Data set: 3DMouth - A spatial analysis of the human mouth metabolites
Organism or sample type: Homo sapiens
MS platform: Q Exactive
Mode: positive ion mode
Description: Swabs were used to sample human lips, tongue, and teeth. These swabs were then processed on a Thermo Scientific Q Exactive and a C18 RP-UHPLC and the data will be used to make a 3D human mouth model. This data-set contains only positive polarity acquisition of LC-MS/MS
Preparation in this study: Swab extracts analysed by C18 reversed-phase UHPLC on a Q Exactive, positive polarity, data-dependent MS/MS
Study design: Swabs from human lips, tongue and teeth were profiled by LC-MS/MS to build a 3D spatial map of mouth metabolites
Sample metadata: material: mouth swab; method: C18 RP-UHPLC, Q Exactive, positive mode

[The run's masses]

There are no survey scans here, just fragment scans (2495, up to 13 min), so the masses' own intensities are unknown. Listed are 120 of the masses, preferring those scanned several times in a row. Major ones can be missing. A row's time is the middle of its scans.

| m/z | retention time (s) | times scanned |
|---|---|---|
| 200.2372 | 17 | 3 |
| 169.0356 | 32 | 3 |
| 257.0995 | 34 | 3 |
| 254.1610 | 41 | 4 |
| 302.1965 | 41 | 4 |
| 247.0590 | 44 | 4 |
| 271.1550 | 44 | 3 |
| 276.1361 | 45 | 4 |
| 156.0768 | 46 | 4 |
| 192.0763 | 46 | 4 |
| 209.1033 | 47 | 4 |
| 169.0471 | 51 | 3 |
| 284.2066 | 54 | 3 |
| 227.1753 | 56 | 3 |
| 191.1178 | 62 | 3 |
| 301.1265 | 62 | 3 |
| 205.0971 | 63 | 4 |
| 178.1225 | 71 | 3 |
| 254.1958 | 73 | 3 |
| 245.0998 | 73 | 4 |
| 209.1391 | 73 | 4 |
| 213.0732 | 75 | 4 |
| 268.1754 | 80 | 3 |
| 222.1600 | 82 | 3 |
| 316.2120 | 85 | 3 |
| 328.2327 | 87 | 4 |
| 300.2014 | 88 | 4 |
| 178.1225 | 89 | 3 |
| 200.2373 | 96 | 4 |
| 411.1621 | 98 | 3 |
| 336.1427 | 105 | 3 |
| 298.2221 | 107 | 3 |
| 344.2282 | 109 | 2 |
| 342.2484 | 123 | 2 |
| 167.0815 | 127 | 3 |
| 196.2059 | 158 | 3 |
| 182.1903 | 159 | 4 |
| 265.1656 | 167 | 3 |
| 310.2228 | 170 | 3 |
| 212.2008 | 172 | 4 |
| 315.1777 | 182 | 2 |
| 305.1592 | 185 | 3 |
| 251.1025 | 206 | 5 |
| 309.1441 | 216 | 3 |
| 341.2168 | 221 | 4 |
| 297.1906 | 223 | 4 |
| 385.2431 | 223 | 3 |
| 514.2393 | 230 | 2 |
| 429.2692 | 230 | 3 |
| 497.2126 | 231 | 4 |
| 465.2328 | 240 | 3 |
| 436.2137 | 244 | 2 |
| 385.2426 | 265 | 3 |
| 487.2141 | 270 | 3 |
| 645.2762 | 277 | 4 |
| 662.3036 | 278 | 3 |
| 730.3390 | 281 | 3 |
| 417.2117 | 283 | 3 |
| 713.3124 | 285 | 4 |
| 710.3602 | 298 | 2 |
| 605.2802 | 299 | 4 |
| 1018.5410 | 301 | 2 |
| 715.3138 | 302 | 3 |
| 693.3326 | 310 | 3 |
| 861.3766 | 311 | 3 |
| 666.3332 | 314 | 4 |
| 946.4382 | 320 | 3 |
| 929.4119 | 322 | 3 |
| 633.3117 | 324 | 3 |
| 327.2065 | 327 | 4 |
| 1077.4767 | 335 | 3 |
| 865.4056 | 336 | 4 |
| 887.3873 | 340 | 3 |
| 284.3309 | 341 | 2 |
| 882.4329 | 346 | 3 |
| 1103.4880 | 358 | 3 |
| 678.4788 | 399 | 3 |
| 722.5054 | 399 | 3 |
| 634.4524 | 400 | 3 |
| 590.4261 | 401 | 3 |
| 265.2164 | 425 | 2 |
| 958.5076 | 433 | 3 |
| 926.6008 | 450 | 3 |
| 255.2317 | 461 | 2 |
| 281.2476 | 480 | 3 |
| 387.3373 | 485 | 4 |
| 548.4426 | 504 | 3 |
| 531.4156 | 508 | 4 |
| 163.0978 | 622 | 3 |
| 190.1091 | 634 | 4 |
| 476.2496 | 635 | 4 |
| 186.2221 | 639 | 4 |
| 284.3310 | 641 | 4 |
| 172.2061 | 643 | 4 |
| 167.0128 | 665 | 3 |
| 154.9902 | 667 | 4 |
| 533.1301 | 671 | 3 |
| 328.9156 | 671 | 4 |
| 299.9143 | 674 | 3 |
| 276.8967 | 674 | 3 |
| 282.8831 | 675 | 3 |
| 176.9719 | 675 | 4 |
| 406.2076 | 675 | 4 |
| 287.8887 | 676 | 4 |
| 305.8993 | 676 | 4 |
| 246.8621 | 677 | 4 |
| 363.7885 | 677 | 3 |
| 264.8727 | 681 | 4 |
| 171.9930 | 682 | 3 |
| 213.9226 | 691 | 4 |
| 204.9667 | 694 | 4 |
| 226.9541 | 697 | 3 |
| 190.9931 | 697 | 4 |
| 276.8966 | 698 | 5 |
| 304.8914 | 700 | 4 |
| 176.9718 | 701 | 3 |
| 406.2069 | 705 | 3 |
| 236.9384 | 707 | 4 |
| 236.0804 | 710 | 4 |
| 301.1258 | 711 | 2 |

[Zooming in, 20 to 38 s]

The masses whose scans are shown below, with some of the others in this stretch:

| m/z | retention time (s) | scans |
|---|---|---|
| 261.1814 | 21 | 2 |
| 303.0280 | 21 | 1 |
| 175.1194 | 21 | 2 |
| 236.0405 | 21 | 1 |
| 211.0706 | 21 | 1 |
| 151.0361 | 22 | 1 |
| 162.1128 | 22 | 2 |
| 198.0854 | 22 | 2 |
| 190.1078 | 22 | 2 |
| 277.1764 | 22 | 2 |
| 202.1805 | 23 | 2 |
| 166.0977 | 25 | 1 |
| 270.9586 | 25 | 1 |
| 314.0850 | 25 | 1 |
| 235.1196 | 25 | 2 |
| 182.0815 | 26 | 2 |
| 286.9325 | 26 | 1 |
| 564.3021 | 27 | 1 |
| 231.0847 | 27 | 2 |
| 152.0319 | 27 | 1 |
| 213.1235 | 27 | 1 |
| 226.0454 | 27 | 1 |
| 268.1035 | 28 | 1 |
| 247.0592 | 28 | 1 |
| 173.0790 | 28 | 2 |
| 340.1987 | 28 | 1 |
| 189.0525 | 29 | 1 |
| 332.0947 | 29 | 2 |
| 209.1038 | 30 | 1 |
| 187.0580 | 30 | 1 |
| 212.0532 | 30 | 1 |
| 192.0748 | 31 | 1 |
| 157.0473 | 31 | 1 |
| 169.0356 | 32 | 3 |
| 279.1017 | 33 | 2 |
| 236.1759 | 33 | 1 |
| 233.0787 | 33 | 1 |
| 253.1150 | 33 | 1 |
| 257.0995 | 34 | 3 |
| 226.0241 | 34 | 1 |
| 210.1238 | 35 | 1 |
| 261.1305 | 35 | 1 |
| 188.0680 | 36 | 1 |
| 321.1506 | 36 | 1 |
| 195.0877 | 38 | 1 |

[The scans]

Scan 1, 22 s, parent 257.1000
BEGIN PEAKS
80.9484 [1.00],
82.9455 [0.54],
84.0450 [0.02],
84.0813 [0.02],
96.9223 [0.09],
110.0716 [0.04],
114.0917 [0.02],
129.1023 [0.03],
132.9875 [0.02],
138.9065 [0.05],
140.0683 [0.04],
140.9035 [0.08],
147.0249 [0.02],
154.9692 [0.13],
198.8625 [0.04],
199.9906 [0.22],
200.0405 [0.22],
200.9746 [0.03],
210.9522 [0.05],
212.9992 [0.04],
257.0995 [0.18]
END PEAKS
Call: Ion formula probably C11H14N4NaO2+. Another ion of the same compound would help confirm this. Some main peaks are unassigned, so the spectrum may be mixed.

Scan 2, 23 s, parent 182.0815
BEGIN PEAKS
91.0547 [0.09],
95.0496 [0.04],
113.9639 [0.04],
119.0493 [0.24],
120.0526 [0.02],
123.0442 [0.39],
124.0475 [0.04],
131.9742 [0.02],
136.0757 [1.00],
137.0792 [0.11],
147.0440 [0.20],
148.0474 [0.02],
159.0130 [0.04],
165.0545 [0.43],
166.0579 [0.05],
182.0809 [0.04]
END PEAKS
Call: Level 2: Tyrosine | C9H11NO3 | [M+H]+ | NC(Cc1ccc(O)cc1)C(=O)O. Class: Organic acids and derivatives / Carboxylic acids and derivatives.
Annotated peaks:
  182.0809 = C9H12NO3+ precursor
  165.0545 = C9H9O3+
  147.0440 = C9H7O2+
  136.0757 = C8H10NO+
  123.0442 = C7H7O2+
  119.0493 = C8H7O+
  95.0496 = C6H7O+
  91.0547 = C7H7+

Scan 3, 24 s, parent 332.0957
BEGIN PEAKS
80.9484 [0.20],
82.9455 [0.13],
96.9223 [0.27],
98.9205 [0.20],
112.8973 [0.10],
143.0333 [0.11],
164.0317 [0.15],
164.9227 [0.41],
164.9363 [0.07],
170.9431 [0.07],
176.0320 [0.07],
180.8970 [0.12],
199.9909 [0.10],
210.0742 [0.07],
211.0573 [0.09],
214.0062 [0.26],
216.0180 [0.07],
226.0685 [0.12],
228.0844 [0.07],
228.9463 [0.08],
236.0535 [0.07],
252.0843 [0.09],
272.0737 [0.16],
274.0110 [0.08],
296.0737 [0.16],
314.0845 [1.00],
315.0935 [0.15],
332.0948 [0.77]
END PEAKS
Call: C11H19NNaO9+; most likely C11H19NO9 as [M+Na]+. No structure assigned. (p = 0.94). Class: Organooxygen compounds.
Annotated peaks:
  332.0948 = C11H19NNaO9+ precursor
  314.0845 = C11H17NNaO8+
  272.0737 = C9H15NNaO7+
  252.0843 = C10H15NNaO5+
  228.0844 = C8H15NNaO5+
  226.0685 = C8H13NNaO5+
  211.0573 = C8H12NaO5+
  210.0742 = C8H13NNaO4+
  164.0317 = C6H7NNaO3+
  143.0333 = C6H7O4+
Chance of each structure for C11H19NO9 [M+Na]+:
  N-acetylneuraminate, CC(=O)NC1C(O)CC(O)(C(=O)O)OC1C(O)C(O)CO, p=0.12
  Aceneuramic acid, CC(=O)NC(C(O)CC(=O)C(=O)O)C(O)C(O)C(O)CO, p=0.07
  CC(=O)NC(O)(CC(=O)C(=O)O)CC(O)C(O)C(O)CO, p=0.04
  something else, p=0.77

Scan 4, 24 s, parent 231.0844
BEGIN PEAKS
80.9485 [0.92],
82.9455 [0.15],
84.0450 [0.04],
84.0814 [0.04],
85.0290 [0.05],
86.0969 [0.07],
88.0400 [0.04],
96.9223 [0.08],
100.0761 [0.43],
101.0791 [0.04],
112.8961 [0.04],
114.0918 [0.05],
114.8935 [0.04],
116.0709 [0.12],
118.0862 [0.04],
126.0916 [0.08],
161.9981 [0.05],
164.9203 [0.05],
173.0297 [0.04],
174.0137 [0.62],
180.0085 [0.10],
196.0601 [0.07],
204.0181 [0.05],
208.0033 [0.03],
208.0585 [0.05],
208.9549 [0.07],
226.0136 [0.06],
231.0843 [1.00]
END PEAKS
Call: Ion formula probably C9H12N4NaO2+. The call may need more than this one scan.

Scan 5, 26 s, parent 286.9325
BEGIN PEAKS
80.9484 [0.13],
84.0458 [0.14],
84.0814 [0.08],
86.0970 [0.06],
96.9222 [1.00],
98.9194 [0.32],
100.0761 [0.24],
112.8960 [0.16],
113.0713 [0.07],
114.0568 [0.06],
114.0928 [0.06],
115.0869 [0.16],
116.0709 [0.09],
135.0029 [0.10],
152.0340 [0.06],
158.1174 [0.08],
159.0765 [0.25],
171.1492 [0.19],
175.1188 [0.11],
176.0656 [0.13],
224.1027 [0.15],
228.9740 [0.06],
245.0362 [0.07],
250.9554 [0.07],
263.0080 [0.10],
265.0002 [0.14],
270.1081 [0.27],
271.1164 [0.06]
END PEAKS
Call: Likely inorganic or metal-containing ion. This scan alone may not settle the call. (p = 0.73)

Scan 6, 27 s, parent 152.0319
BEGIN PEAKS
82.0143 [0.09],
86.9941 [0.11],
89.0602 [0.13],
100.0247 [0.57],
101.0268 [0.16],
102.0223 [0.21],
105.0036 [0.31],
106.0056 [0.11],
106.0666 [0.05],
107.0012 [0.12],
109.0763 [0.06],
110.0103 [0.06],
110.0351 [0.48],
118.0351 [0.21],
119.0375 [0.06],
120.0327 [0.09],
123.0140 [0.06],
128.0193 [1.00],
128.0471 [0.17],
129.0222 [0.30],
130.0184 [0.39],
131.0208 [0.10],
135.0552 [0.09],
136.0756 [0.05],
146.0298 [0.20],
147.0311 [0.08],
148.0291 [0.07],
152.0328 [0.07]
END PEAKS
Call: Not annotated.

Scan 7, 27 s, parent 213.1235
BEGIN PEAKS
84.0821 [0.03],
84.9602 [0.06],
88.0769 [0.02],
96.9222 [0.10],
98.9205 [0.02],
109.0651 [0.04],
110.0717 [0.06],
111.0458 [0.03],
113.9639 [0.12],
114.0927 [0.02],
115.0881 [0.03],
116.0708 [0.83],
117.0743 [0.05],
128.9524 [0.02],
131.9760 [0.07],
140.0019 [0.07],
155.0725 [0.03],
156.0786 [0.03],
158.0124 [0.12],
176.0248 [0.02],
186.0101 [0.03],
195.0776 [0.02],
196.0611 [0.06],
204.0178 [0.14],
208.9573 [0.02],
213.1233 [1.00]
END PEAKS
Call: Ion formula probably C10H17N2O3+. (p = 0.62). Class: Carboxylic acids and derivatives.
Annotated peaks:
  213.1233 = C10H17N2O3+ precursor
  116.0708 = C5H10NO2+
  109.0651 = C7H9O+

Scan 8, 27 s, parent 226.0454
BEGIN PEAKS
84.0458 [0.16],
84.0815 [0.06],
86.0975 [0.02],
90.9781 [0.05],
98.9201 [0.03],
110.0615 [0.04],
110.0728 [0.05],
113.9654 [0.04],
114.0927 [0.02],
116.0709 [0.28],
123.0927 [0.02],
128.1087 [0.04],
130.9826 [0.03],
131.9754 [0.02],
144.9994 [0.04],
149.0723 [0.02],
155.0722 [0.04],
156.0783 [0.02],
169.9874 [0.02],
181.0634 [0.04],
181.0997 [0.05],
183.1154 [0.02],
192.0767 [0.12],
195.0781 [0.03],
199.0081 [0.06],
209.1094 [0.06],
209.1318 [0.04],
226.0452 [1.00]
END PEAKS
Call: Elutes with scan 2, and together they fit one molecule, C9H11NO3, as [M+H]+ there and [M+2Na-H]+ here. From this scan alone: Not annotated.

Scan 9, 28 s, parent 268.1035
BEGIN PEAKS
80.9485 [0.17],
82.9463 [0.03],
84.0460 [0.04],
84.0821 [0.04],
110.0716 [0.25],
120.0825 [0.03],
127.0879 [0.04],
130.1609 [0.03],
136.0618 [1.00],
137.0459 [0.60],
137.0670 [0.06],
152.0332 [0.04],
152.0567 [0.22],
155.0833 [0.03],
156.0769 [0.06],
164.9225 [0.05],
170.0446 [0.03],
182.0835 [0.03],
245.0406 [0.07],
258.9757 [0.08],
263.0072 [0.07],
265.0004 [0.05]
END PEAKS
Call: Likely Adenosine, Nc1ncnc2c1ncn2C1OC(CO)C(O)C1O (C10H13N5O4, [M+H]+). (p = 0.75). Class: Purine nucleosides.
Annotated peaks:
  156.0769 = C6H10N3O2+
  152.0567 = C5H6N5O+
  137.0459 = C5H5N4O+
  136.0618 = C5H6N5+ protonated adenine
  110.0716 = C5H8N3+
Chance of each structure for C10H13N5O4 [M+H]+:
  Adenosine, Nc1ncnc2c1ncn2C1OC(CO)C(O)C1O, p=0.75
  something else, p=0.25

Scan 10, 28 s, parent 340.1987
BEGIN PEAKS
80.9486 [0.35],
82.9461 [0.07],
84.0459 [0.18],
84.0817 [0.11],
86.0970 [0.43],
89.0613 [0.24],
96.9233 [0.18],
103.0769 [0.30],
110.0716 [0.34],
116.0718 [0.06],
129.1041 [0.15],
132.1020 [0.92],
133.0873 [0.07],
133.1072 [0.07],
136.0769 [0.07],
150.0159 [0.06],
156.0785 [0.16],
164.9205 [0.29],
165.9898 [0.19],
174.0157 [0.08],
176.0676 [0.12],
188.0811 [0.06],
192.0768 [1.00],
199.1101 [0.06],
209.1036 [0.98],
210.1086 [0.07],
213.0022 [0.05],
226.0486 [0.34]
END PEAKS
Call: Fragments with one fitting formula: 136.0769 C8H10NO+, 116.0718 C5H10NO2+, 86.0970 C5H12N+, 84.0817 C5H10N+. Often a marker: 86.0970 (leucine or isoleucine immonium); isomers are possible.

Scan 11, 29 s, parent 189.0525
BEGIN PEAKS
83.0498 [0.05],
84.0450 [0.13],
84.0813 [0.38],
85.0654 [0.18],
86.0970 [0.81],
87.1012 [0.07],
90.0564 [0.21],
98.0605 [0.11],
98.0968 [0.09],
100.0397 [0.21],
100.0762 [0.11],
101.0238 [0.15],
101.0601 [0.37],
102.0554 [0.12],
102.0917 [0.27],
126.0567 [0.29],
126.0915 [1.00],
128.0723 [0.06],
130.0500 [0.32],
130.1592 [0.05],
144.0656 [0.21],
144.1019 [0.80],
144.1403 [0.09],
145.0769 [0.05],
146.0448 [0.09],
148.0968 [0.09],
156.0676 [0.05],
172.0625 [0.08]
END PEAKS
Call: Fragments with one fitting formula: 130.0500 C5H8NO3+, 102.0554 C4H8NO2+, 101.0238 C4H5O3+, 100.0762 C5H10NO+, 100.0397 C4H6NO2+, 98.0605 C5H8NO+, 85.0654 C5H9O+, 84.0813 C5H10N+, 84.0450 C4H6NO+, 83.0498 C5H7O+. Often a marker: 84.0813 (lysine or pipecolate immonium); isomers are possible.

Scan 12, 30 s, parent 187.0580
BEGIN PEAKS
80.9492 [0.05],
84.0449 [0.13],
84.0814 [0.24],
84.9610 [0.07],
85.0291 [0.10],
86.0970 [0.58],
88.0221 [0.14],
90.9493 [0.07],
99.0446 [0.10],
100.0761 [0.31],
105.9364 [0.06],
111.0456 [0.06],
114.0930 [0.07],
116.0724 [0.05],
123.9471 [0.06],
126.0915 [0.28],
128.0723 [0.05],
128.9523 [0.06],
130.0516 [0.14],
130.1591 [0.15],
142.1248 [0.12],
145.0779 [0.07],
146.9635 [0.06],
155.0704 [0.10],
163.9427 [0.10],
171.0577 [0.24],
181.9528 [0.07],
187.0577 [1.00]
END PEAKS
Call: Fragments with one fitting formula: 84.0449 C4H6NO+. Often a marker: 84.0449 (glutamate or glutamine fragment); isomers are possible.

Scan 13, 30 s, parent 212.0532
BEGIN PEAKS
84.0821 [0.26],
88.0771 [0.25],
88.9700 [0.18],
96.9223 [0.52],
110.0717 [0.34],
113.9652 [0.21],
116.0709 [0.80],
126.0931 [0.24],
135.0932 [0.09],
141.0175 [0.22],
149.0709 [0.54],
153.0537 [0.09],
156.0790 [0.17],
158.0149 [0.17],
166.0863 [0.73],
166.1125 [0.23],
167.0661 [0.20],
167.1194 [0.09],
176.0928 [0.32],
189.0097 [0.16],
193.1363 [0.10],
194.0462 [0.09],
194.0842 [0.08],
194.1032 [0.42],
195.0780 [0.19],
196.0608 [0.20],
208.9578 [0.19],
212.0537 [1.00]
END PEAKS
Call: Fragments with one fitting formula: 116.0709 C5H10NO2+.

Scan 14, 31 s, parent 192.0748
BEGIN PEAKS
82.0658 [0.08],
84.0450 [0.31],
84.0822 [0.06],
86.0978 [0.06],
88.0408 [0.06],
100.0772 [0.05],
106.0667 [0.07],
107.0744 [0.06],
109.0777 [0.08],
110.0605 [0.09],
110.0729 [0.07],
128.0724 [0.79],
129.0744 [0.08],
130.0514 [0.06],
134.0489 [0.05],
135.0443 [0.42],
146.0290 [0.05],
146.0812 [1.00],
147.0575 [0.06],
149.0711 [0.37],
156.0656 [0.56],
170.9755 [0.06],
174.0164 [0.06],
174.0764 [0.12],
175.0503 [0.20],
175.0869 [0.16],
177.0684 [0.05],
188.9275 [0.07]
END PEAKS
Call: Fragments with one fitting formula: 146.0812 C6H12NO3+, 110.0605 C6H8NO+, 84.0450 C4H6NO+, 82.0658 C5H8N+. Often a marker: 84.0450 (glutamate or glutamine fragment); isomers are possible.

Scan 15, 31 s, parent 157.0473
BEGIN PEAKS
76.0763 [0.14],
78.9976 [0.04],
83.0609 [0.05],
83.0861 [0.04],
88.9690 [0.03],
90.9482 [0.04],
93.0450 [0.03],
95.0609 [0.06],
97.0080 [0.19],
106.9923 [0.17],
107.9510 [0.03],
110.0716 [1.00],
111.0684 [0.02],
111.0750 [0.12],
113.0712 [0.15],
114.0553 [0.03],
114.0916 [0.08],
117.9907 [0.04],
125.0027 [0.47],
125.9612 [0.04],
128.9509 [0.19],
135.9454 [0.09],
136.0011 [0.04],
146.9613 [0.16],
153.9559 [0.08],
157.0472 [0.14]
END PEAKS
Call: Unknown.

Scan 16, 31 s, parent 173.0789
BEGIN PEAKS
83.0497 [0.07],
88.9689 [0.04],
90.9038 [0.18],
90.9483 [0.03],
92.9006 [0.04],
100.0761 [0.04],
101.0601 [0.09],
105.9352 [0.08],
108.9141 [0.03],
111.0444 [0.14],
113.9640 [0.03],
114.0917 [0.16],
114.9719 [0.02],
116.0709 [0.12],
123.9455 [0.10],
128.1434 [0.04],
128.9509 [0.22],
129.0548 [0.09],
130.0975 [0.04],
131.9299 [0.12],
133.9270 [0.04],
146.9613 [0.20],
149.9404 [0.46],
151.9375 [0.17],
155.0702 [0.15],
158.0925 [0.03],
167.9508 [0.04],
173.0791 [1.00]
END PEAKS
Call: Fragments with one fitting formula: 116.0709 C5H10NO2+, 101.0601 C5H9O2+.

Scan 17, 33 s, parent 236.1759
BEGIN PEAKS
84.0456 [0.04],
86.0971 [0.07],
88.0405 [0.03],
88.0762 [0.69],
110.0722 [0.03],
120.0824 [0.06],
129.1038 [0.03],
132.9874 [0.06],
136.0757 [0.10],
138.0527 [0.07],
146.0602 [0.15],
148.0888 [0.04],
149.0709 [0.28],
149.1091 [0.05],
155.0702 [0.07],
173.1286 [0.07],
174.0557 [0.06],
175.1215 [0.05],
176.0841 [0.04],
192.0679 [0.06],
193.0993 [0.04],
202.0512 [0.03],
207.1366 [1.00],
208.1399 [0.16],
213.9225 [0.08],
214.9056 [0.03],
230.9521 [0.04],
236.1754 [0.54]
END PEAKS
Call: Fragments with one fitting formula: 88.0762 C4H10NO+, 86.0971 C5H12N+. Tentative formulas, best first: C13H22N3O+ 0.28.

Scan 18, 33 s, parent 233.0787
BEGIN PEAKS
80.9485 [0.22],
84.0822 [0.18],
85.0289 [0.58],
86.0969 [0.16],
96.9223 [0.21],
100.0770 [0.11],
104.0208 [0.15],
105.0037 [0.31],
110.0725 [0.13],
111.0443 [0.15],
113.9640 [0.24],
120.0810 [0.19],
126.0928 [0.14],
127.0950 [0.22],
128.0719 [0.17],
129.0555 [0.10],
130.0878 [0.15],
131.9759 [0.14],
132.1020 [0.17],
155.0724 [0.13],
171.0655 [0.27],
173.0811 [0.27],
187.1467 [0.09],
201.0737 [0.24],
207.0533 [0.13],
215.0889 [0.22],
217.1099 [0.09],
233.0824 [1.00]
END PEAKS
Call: Fragments with one fitting formula: 129.0555 C6H9O3+, 128.0719 C6H10NO2+, 86.0969 C5H12N+, 85.0289 C4H5O2+. Often a marker: 86.0969 (leucine or isoleucine immonium); isomers are possible.

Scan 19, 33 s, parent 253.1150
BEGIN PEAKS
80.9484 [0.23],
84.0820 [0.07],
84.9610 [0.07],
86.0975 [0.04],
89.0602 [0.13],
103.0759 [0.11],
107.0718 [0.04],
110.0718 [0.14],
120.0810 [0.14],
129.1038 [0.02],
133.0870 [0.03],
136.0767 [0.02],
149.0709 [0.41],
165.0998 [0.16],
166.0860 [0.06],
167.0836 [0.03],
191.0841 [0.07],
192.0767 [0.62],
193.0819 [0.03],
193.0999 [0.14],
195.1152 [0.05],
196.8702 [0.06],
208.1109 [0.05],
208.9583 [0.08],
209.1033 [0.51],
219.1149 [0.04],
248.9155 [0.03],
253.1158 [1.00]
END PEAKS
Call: Fragments with one fitting formula: 103.0759 C5H11O2+, 89.0602 C4H9O2+, 86.0975 C5H12N+. Often a marker: 89.0602 (polyethylene glycol unit); isomers are possible.

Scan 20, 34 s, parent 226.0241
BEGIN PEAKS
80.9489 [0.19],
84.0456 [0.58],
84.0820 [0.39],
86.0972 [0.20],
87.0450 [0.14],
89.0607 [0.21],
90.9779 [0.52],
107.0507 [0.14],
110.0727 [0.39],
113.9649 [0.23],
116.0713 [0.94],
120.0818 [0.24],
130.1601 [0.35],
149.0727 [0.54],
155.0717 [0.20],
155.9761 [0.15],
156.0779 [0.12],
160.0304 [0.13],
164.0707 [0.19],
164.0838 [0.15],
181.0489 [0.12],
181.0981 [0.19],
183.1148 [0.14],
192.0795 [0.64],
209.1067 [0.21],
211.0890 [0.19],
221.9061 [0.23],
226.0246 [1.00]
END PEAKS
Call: Not annotated.

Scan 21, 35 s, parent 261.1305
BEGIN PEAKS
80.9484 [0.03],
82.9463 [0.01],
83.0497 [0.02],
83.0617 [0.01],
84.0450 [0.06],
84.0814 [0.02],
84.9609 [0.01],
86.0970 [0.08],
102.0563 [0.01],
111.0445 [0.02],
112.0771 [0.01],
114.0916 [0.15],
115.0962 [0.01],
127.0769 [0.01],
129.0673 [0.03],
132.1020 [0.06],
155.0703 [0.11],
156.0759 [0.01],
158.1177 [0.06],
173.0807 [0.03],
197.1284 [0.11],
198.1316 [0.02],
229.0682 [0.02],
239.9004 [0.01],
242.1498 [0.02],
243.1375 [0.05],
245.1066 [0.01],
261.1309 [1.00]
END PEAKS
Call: Fragments with one fitting formula: 83.0497 C5H7O+.

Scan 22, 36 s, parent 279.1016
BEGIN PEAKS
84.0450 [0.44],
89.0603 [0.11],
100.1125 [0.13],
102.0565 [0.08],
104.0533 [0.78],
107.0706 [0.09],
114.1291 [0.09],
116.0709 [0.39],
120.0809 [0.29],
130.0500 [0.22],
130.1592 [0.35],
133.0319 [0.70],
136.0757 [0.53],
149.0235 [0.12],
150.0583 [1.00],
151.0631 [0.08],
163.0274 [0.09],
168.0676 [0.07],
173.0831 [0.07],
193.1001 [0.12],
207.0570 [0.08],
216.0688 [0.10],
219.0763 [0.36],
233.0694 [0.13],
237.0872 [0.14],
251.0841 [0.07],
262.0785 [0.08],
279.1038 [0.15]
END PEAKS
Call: C10H19N2O5S+; most likely C10H18N2O5S as [M+H]+. No structure assigned. (p = 0.96). Class: Carboxylic acids and derivatives.
Annotated peaks:
  279.1038 = C10H19N2O5S+ precursor
  216.0688 = C9H14NO3S+
  193.1001 = C7H17N2O2S+
  150.0583 = C5H12NO2S+
  149.0235 = C8H5O3+
  136.0757 = C8H10NO+
  133.0319 = C5H9O2S+
  130.0500 = C5H8NO3+
  120.0809 = C8H10N+
  116.0709 = C5H10NO2+
  107.0706 = C4H11O3+
  104.0533 = C4H10NS+
  100.1125 = C6H14N+
  89.0603 = C4H9O2+
  84.0450 = C4H6NO+
Chance of each structure for C10H18N2O5S [M+H]+:
  gamma-Glutamylmethionine, CSCCC(NC(=O)CCC(N)C(=O)O)C(=O)O, p=0.11
  something else, p=0.89

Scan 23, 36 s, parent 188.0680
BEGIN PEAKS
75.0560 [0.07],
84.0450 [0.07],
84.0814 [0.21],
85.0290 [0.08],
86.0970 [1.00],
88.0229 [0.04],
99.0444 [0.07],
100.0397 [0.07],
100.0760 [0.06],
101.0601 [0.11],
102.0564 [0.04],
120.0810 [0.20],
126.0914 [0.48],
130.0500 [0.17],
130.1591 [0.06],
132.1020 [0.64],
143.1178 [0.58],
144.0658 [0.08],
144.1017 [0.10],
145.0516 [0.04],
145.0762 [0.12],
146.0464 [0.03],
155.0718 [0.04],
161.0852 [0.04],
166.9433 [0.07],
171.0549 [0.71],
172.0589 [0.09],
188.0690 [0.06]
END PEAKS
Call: Composition C9H11NNaO2+; not identified further. Another ion of the same compound would help confirm this. Some main peaks are unassigned, so the spectrum may be mixed.

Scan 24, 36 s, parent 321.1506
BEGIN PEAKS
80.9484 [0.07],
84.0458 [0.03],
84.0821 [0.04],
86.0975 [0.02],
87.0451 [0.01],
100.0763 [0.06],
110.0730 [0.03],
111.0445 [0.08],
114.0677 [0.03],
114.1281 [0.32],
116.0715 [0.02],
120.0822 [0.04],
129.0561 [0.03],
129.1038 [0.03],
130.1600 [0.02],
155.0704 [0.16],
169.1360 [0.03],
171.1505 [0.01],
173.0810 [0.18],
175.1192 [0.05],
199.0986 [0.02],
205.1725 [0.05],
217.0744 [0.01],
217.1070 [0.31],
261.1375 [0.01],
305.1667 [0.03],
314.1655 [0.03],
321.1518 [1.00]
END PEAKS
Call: Fragments with one fitting formula: 114.1281 C7H16N+, 111.0445 C6H7O2+, 100.0763 C5H10NO+, 86.0975 C5H12N+.

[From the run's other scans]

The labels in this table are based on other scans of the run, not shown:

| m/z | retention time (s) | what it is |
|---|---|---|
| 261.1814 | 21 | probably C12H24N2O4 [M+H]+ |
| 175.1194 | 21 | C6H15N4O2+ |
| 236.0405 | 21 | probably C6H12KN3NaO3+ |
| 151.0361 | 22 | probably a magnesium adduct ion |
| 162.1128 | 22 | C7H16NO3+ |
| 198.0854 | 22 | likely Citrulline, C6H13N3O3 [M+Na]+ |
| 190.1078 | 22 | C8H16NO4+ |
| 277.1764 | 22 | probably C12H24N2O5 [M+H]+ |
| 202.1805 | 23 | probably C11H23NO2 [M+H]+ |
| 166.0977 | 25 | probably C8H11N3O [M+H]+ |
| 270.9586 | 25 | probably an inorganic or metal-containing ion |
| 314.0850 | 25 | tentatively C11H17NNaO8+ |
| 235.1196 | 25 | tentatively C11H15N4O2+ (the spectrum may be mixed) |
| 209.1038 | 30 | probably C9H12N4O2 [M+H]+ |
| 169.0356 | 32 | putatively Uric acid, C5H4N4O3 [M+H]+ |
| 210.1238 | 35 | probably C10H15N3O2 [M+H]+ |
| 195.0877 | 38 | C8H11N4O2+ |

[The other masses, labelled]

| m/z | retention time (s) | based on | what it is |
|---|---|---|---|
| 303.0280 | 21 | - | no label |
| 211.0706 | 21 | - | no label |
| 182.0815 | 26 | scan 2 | putatively Tyrosine, C9H11NO3 [M+H]+ |
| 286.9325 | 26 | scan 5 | probably an inorganic or metal-containing ion |
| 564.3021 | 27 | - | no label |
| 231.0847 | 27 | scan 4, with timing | probably [M+Na]+ of the molecule that gives 209.1038 (C9H12N4O2) |
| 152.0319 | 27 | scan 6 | no label |
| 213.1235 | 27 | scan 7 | tentatively C10H17N2O3+ |
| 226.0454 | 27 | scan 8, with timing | probably [M+2Na-H]+ of the molecule that gives 182.0815 (putatively Tyrosine) |
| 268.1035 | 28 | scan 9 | likely Adenosine, C10H13N5O4 [M+H]+ |
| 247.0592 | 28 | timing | probably [M+K]+ of the molecule that gives 209.1038 (C9H12N4O2) |
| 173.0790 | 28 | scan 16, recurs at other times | no label (perhaps background, or a peak's tail) |
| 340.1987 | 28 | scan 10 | no label |
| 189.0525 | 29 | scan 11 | no label |
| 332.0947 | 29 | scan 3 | probably C11H19NO9 [M+Na]+ |
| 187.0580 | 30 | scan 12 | no label |
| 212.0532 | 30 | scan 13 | no label |
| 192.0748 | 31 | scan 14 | no label |
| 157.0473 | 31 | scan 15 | no label |
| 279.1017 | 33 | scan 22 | probably C10H18N2O5S [M+H]+ |
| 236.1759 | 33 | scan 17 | no label |
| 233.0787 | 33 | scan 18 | no label |
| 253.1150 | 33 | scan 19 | no label |
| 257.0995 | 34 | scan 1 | tentatively C11H14N4NaO2+ (the spectrum may be mixed) |
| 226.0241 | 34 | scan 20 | no label |
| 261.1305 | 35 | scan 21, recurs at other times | no label (perhaps background, or a peak's tail) |
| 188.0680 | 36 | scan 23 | probably C9H11NNaO2+ (the spectrum may be mixed) |
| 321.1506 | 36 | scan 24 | no label |

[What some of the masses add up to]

- At 26 s, 2 masses probably come from one molecule, putatively Tyrosine (C9H11NO3): 182.0815 [M+H]+ and 226.0454 [M+2Na-H]+.
- At 30 s, 3 masses probably come from one molecule, C9H12N4O2: 209.1038 [M+H]+, 231.0847 [M+Na]+ and 247.0592 [M+K]+.